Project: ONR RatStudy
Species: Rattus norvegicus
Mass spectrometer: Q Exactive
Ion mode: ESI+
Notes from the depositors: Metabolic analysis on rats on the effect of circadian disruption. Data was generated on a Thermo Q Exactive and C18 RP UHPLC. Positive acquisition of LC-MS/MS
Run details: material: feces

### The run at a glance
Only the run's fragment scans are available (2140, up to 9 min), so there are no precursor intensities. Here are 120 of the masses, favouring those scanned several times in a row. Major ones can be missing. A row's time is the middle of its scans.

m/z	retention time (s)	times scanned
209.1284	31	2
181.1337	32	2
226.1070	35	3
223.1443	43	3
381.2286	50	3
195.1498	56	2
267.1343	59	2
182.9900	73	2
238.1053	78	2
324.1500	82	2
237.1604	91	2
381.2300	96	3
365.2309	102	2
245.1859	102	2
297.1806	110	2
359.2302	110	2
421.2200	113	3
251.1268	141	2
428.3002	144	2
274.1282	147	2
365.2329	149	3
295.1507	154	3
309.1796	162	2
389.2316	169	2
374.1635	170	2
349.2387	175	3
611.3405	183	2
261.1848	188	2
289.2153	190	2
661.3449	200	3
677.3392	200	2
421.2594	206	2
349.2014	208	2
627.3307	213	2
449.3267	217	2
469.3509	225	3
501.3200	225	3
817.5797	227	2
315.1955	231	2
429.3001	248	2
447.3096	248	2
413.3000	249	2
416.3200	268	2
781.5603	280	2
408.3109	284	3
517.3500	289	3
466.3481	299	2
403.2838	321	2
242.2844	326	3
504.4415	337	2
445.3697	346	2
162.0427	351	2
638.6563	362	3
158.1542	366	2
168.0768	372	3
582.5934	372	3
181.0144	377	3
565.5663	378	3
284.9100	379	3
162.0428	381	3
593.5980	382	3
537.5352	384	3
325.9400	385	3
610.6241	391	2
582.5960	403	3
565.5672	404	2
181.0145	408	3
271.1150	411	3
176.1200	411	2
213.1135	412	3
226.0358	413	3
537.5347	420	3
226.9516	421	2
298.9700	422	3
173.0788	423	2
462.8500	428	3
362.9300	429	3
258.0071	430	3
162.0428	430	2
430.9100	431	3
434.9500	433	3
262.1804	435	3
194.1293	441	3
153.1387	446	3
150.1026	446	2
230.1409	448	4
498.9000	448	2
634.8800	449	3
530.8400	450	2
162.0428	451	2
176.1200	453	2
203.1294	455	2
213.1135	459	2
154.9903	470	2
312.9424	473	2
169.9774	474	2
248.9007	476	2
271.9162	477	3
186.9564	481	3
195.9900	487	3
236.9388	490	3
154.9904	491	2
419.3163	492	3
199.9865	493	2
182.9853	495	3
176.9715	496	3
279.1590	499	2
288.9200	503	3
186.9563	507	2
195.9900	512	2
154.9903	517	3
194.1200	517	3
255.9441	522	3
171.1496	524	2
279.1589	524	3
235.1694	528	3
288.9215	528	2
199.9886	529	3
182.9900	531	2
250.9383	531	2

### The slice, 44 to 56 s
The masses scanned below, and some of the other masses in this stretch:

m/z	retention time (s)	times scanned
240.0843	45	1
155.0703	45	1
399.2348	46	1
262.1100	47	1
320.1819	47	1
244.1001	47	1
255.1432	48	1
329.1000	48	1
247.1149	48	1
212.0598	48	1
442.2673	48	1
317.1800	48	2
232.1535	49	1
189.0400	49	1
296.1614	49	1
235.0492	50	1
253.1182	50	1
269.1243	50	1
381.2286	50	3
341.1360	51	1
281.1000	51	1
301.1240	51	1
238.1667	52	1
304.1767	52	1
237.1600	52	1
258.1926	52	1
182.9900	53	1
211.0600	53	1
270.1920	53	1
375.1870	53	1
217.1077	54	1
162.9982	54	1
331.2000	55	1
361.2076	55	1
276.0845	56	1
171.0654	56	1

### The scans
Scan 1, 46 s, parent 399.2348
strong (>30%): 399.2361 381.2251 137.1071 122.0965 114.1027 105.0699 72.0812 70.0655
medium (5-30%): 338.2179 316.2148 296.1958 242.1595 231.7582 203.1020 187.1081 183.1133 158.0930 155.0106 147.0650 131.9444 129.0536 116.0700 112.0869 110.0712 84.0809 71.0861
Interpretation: Best ion formula, uncertain: C17H31N6O5+. This spectrum alone may not be enough to confirm it. (p = 0.59).
Annotated peaks: 399.2361: C17H31N6O5+ (precursor); 381.2251: C17H29N6O4+ loss of H2O; 338.2179: C16H28N5O3+ loss of CH3NO2; 203.1020: C8H15N2O4+ loss of C9H16N4O; 187.1081: C8H15N2O3+; 183.1133: C9H15N2O2+; 158.0930: C6H12N3O2+; 147.0650: C6H11O4+; 137.1071: C8H13N2+; 122.0965: C8H12N+; 116.0700: C5H10NO2+; 114.1027: C5H12N3+; 112.0869: C5H10N3+; 110.0712: C5H8N3+; 105.0699: C8H9+; 84.0809: C5H10N+; 72.0812: C4H10N+; 71.0861: C5H11+; 70.0655: C4H8N+

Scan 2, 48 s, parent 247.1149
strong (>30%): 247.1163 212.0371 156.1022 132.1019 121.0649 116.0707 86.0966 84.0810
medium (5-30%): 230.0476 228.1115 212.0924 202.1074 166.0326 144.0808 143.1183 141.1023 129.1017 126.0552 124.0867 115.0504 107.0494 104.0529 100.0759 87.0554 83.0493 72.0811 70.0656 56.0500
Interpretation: Fragments with one fitting formula: 116.0707 C5H10NO2+, 87.0554 C3H7N2O+, 86.0966 C5H12N+, 84.0810 C5H10N+, 72.0811 C4H10N+. Formula: undetermined. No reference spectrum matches.

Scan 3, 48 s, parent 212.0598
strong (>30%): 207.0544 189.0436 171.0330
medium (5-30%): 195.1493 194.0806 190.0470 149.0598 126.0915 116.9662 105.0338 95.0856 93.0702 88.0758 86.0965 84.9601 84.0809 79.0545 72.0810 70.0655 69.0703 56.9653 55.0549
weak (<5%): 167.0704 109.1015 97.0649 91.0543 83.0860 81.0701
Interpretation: Fragments with one fitting formula: 95.0856 C7H11+, 93.0702 C7H9+, 88.0758 C4H10NO+, 86.0965 C5H12N+, 84.0809 C5H10N+, 79.0545 C6H7+, 72.0810 C4H10N+, 70.0655 C4H8N+, 69.0703 C5H9+, 55.0549 C4H7+. Formula: undetermined. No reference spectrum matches.

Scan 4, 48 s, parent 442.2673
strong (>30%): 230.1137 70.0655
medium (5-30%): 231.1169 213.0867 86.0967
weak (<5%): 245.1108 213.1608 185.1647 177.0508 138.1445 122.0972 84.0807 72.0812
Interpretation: C20H36N5O6+; most likely C20H35N5O6 as [M+H]+. No structure assigned. (p = 0.98).
Annotated peaks: 230.1137: C9H16N3O4+; 213.0867: C9H13N2O4+; 185.1647: C10H21N2O+; 86.0967: C5H12N+; 72.0812: C4H10N+; 70.0655: C4H8N+
Ranked candidates for C20H35N5O6 [M+H]+: CC(C)CC(N)C(=O)NC(C(=O)N1CCCC1C(=O)NC(CC(N)=O)C(=O)O)C(C)C (in silico), p=7%; CCC(C)C(N)C(=O)NC(C(=O)N1CCCC1C(=O)NC(CC(N)=O)C(=O)O)C(C)C (in silico), p=4%; something else, p=89%

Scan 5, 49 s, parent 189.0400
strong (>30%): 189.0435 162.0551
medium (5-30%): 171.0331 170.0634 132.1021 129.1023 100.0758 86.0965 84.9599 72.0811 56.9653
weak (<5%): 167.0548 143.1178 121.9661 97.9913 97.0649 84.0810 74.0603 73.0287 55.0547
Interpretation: Formula: undetermined. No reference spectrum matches.

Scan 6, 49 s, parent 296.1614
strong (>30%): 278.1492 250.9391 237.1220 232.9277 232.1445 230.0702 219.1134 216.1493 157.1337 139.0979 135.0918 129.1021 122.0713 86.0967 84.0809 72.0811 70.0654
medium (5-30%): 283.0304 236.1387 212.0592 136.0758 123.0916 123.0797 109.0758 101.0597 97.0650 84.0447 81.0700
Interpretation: Precursor loses CH2O2 + H2O to 232.1445. Tentative formulas, best first: C14H22N3O4+, score 0.74. The first would be C14H21N3O4 as [M+H]+. Under C14H22N3O4+: assigned ions: 278.1492 C14H20N3O3+, 237.1220 C12H17N2O3+, 236.1387 C12H18N3O2+, 232.1445 C13H18N3O+, 219.1134 C12H15N2O2+, 216.1493 C13H18N3+, 157.1337 C8H17N2O+, 136.0758 C8H10NO+, 135.0918 C8H11N2+, 129.1021 C6H13N2O+, 123.0916 C7H11N2+, 123.0797 C8H11O+, 122.0713 C6H8N3+, 109.0758 C6H9N2+, 101.0597 C5H9O2+, 97.0650 C6H9O+, 86.0967 C5H12N+, 84.0809 C5H10N+, 84.0447 C4H6NO+, 81.0700 C6H9+, 72.0811 C4H10N+, 70.0654 C4H8N+. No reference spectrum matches.

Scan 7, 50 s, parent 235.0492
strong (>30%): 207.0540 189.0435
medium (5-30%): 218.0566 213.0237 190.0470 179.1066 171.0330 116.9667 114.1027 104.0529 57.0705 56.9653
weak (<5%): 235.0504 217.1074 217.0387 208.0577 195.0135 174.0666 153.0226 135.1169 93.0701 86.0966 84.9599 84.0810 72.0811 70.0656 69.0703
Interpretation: Precursor loses CO to 207.0540, CH2O2 to 189.0435, CH2O2 + H2O to 171.0330. Fragments with one fitting formula: 57.0705 C4H9+. Tentative formulas, best first: C6H11N4O4S+, score 0.37. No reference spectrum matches.

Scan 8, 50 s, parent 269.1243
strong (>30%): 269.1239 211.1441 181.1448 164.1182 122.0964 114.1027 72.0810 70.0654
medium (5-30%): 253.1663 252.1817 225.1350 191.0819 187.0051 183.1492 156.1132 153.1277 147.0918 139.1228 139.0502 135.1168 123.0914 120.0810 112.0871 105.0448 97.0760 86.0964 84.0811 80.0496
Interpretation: Precursor loses CO2 to 225.1350. Fragments with one fitting formula: 147.0918 C9H11N2+, 139.1228 C8H15N2+, 135.1168 C10H15+, 123.0914 C7H11N2+, 122.0964 C8H12N+, 105.0448 C6H5N2+, 97.0760 C5H9N2+, 86.0964 C5H12N+, 84.0811 C5H10N+, 80.0496 C5H6N+, 72.0810 C4H10N+, 70.0654 C4H8N+. Formula: undetermined. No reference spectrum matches.

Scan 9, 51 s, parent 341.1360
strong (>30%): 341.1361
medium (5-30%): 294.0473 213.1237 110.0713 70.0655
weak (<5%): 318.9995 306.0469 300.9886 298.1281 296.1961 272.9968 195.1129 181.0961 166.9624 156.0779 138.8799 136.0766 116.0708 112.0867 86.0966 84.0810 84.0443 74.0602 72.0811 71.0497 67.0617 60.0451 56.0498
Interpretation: Fragments with one fitting formula: 136.0766 C8H10NO+, 116.0708 C5H10NO2+, 86.0966 C5H12N+, 84.0810 C5H10N+, 84.0443 C4H6NO+, 74.0602 C3H8NO+, 72.0811 C4H10N+, 71.0497 C4H7O+, 70.0655 C4H8N+, 60.0451 C2H6NO+, 56.0498 C3H6N+. Formula: undetermined. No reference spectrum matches.

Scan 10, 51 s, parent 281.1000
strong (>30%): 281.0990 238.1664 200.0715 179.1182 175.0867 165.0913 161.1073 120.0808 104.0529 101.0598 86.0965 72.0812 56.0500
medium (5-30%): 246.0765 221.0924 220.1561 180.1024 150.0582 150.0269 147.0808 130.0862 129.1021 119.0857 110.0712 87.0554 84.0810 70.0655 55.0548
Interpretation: [M+H]+ of C10H20N2O3S2; a weak lead is H-met-met-oh, CSCCC(N)C(=O)NC(CCSC)C(=O)O or something close to it. A better scan would help confirm this. (p = 0.67).
Annotated peaks: 281.0990: C10H21N2O3S2+ (precursor); 180.1024: C10H14NO2+; 179.1182: C10H15N2O+; 165.0913: C10H13O2+; 161.1073: C10H13N2+; 150.0582: C5H12NO2S+ loss of C5H9NOS; 147.0808: C10H11O+; 130.0862: C6H12NO2+ loss of C4H9NOS2; 129.1021: C6H13N2O+ loss of C4H8O2S2; 120.0808: C8H10N+; 119.0857: C9H11+; 104.0529: C4H10NS+ loss of C6H11NO3S; 101.0598: C5H9O2+ loss of C5H12N2OS2; 87.0554: C3H7N2O+ loss of C7H14O2S2; 86.0965: C5H12N+ loss of C5H9NO3S2; 84.0810: C5H10N+ loss of C5H11NO3S2; 72.0812: C4H10N+; 70.0655: C4H8N+; 56.0500: C3H6N+; 55.0548: C4H7+

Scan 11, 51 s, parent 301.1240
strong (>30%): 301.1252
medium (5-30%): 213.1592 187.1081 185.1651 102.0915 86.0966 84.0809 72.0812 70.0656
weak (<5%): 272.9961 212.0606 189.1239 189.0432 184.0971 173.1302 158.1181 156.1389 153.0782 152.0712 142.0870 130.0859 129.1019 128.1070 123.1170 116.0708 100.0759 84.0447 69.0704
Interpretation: Fragments with one fitting formula: 152.0712 C8H10NO2+, 116.0708 C5H10NO2+, 86.0966 C5H12N+, 84.0809 C5H10N+, 84.0447 C4H6NO+, 72.0812 C4H10N+, 70.0656 C4H8N+. Formula: undetermined. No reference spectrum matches.

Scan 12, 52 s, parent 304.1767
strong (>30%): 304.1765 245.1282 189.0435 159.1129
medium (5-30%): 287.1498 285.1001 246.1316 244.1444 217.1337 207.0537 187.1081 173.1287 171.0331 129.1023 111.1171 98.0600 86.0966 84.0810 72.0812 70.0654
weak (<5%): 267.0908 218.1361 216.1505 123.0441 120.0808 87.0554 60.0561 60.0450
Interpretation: Best ion formula, uncertain: C15H22N5O2+. (p = 0.74).
Annotated peaks: 304.1765: C15H22N5O2+ (precursor); 287.1498: C15H19N4O2+ loss of NH3; 245.1282: C14H17N2O2+ loss of CH5N3; 244.1444: C14H18N3O+ loss of CH4N2O; 217.1337: C13H17N2O+ loss of C2H5N3O; 173.1287: C8H17N2O2+ loss of C7H5N3; 159.1129: C7H15N2O2+ loss of C8H7N3; 129.1023: C6H13N2O+ loss of C9H9N3O; 111.1171: C8H15+ loss of C7H7N5O2; 98.0600: C5H8NO+; 86.0966: C5H12N+; 84.0810: C5H10N+; 72.0812: C4H10N+; 70.0654: C4H8N+
Ranked candidates for C15H21N5O2 [M+H]+: N=C(N)NCCCC1NC(=O)C(Cc2ccccc2)NC1=O, p=15%; something else, p=85%

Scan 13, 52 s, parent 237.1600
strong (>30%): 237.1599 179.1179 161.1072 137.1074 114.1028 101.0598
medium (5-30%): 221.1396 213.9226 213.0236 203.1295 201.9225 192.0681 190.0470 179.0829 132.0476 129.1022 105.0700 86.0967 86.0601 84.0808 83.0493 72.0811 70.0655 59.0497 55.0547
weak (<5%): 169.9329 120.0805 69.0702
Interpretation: C13H21N2O2+; most likely C13H20N2O2 as [M+H]+. No structure assigned. (p = 0.73).
Annotated peaks: 237.1599: C13H21N2O2+ (precursor); 179.1179: C10H15N2O+ loss of C3H6O; 161.1072: C10H13N2+ loss of C3H8O2; 137.1074: C8H13N2+ loss of C5H8O2; 129.1022: C6H13N2O+ loss of C7H8O; 120.0805: C8H10N+ loss of C5H11NO2; 105.0700: C8H9+ loss of C5H12N2O2; 101.0598: C5H9O2+ loss of C8H12N2; 86.0967: C5H12N+ loss of C8H9NO2; 86.0601: C4H8NO+ loss of C9H13NO; 84.0808: C5H10N+ loss of C8H11NO2; 83.0493: C5H7O+ loss of C8H14N2O; 72.0811: C4H10N+ loss of C9H11NO2; 70.0655: C4H8N+ loss of C9H13NO2; 69.0702: C5H9+ loss of C8H12N2O2; 59.0497: C3H7O+ loss of C10H14N2O; 55.0547: C4H7+ loss of C9H14N2O2

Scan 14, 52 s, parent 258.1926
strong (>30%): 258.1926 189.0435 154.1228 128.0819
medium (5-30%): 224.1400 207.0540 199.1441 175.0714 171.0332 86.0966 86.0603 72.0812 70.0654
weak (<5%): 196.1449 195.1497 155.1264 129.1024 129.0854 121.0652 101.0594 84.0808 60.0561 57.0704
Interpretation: C11H24N5O2+; most likely C11H23N5O2 as [M+H]+. No structure assigned. (p = 0.93).
Annotated peaks: 258.1926: C11H24N5O2+ (precursor); 199.1441: C10H19N2O2+ loss of CH5N3; 196.1449: C10H18N3O+ loss of CH6N2O; 154.1228: C9H16NO+ loss of C2H8N4O; 128.0819: C5H10N3O+ loss of C6H14N2O; 86.0966: C5H12N+ loss of C6H12N4O2; 86.0603: C4H8NO+ loss of C7H16N4O; 84.0808: C5H10N+ loss of C6H14N4O2; 72.0812: C4H10N+ loss of C7H14N4O2; 70.0654: C4H8N+ loss of C7H16N4O2; 57.0704: C4H9+
Ranked candidates for C11H23N5O2 [M+H]+: CC(C)CC(NC(=O)CCCN=C(N)N)C(N)=O (in silico), p=8%; CCC(C)C(NC(=O)CCCN=C(N)N)C(N)=O (in silico), p=7%; something else, p=85%

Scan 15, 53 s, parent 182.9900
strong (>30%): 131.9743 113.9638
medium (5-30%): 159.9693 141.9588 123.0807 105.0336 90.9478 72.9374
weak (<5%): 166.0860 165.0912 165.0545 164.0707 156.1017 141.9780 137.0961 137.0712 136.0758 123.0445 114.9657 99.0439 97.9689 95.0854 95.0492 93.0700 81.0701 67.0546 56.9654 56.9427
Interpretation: Reads as inorganic or metal-containing ion. A better scan would help confirm this. (p = 0.78)

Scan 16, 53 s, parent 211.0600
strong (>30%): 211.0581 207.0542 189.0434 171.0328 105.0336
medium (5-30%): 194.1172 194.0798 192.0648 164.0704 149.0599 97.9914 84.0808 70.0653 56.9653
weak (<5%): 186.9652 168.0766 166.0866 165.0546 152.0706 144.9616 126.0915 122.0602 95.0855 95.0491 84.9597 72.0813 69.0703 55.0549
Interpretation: Best ion formula, uncertain: C10H11O5+. A better scan would help confirm this. Some main peaks are unassigned, so the spectrum may be mixed.

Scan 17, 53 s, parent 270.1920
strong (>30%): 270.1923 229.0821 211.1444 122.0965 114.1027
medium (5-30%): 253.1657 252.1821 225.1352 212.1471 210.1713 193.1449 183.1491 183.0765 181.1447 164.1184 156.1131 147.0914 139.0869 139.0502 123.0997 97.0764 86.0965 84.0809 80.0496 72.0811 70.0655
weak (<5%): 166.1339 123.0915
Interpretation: Best ion formula, uncertain: C12H24N5O2+. (p = 0.69).
Annotated peaks: 270.1923: C12H24N5O2+ (precursor); 253.1657: C12H21N4O2+ loss of NH3; 252.1821: C12H22N5O+ loss of H2O; 225.1352: C10H17N4O2+ loss of C2H7N; 211.1444: C11H19N2O2+ loss of CH5N3; 210.1713: C10H20N5+ loss of C2H4O2; 193.1449: C10H17N4+ loss of C2H7NO2; 183.1491: C10H19N2O+ loss of C2H5N3O; 181.1447: C9H17N4+ loss of C3H7NO2; 166.1339: C9H16N3+ loss of C3H8N2O2; 164.1184: C9H14N3+ loss of C3H10N2O2; 156.1131: C7H14N3O+ loss of C5H10N2O; 147.0914: C9H11N2+; 139.0869: C7H11N2O+ loss of C5H13N3O; 139.0502: C6H7N2O2+ loss of C6H17N3; 123.0915: C7H11N2+ loss of C5H13N3O2; 122.0965: C8H12N+ loss of C4H12N4O2; 114.1027: C5H12N3+ loss of C7H12N2O2; 97.0764: C5H9N2+ loss of C7H15N3O2; 86.0965: C5H12N+ loss of C7H12N4O2; 84.0809: C5H10N+ loss of C7H14N4O2; 80.0496: C5H6N+ loss of C7H18N4O2; 72.0811: C4H10N+ loss of C8H14N4O2; 70.0655: C4H8N+
Ranked candidates for C12H23N5O2 [M+H]+: cyclo(L-Leu-Arg), CC(C)CC1NC(=O)C(CCCNC(=N)N)NC1=O, p=10%; something else, p=90%

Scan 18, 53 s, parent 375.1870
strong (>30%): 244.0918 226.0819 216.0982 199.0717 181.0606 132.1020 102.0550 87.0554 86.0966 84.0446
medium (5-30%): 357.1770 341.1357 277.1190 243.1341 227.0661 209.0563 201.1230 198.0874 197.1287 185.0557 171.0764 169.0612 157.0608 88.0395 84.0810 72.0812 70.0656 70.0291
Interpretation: [M+H]+ of C15H26N4O7; a weak lead is Asn-Glu-Ile, CCC(C)C(NC(=O)C(CCC(=O)O)NC(=O)C(N)CC(N)=O)C(=O)O or something close to it. (p = 0.52). Class: Polypeptides.
Annotated peaks: 357.1770: C15H25N4O6+ loss of H2O; 277.1190: C14H17N2O4+; 244.0918: C9H14N3O5+ loss of C6H13NO2; 243.1341: C11H19N2O4+ loss of C4H8N2O3; 227.0661: C9H11N2O5+ loss of C6H16N2O2; 226.0819: C9H12N3O4+ loss of C6H15NO3; 216.0982: C8H14N3O4+ loss of C7H13NO3; 201.1230: C9H17N2O3+ loss of C6H10N2O4; 199.0717: C8H11N2O4+ loss of C7H16N2O3; 198.0874: C8H12N3O3+ loss of C7H15NO4; 197.1287: C10H17N2O2+ loss of C5H10N2O5; 185.0557: C7H9N2O4+ loss of C8H18N2O3; 181.0606: C8H9N2O3+ loss of C7H18N2O4; 171.0764: C7H11N2O3+; 169.0612: C7H9N2O3+; 157.0608: C6H9N2O3+; 132.1020: C6H14NO2+; 102.0550: C4H8NO2+; 88.0395: C3H6NO2+; 87.0554: C3H7N2O+; 86.0966: C5H12N+; 84.0810: C5H10N+; 84.0446: C4H6NO+; 72.0812: C4H10N+; 70.0656: C4H8N+; 70.0291: C3H4NO+
Ranked candidates for C15H26N4O7 [M+H]+: Asn-Glu-Ile, CCC(C)C(NC(=O)C(CCC(=O)O)NC(=O)C(N)CC(N)=O)C(=O)O, p=34%; Asn-Glu-Leu, CC(C)CC(NC(=O)C(CCC(=O)O)NC(=O)C(N)CC(N)=O)C(=O)O, p=3%; something else, p=63%

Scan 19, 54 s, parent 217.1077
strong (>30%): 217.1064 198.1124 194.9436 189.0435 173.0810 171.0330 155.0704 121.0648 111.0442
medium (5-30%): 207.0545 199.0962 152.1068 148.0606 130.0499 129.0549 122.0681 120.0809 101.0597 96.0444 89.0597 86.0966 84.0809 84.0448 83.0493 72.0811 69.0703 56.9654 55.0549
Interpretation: Best ion formula, uncertain: C9H14N4NaO+. A better scan would help confirm this.

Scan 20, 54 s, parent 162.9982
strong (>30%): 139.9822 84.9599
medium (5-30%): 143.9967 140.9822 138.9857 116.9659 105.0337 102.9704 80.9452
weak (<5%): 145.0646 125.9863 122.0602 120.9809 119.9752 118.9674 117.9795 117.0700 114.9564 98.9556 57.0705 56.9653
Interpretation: Reads as inorganic or metal-containing ion. A better scan would help confirm this. (p = 0.78)

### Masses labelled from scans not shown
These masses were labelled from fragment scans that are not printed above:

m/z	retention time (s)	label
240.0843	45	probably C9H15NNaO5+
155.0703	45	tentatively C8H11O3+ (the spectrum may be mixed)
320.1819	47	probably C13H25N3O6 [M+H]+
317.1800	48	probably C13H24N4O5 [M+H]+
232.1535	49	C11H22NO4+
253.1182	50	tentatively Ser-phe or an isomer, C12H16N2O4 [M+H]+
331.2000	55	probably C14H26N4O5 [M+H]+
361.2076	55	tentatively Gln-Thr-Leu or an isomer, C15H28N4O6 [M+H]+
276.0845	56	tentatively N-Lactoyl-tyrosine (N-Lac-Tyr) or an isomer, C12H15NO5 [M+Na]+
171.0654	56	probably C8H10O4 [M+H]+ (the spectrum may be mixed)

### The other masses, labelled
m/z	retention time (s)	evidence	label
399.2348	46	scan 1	tentatively C17H31N6O5+
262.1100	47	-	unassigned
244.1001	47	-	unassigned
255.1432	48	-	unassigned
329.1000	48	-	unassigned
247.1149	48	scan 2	unassigned
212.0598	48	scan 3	unassigned
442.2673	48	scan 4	probably C20H35N5O6 [M+H]+
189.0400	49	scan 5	unassigned
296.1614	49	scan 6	unassigned
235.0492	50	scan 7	unassigned
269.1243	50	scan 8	unassigned
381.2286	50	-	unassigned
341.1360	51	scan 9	unassigned
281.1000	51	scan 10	tentatively H-met-met-oh or an isomer, C10H20N2O3S2 [M+H]+
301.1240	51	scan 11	unassigned
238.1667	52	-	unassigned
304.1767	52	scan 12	tentatively C15H22N5O2+
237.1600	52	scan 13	probably C13H20N2O2 [M+H]+
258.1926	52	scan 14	probably C11H23N5O2 [M+H]+
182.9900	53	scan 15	probably an inorganic or metal-containing ion
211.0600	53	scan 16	tentatively C10H11O5+ (the spectrum may be mixed)
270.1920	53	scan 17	tentatively C12H24N5O2+
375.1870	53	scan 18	tentatively Asn-Glu-Ile or an isomer, C15H26N4O7 [M+H]+
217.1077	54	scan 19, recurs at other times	tentatively C9H14N4NaO+ (perhaps background, or a peak's tail)
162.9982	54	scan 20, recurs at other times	probably an inorganic or metal-containing ion (perhaps background, or a peak's tail)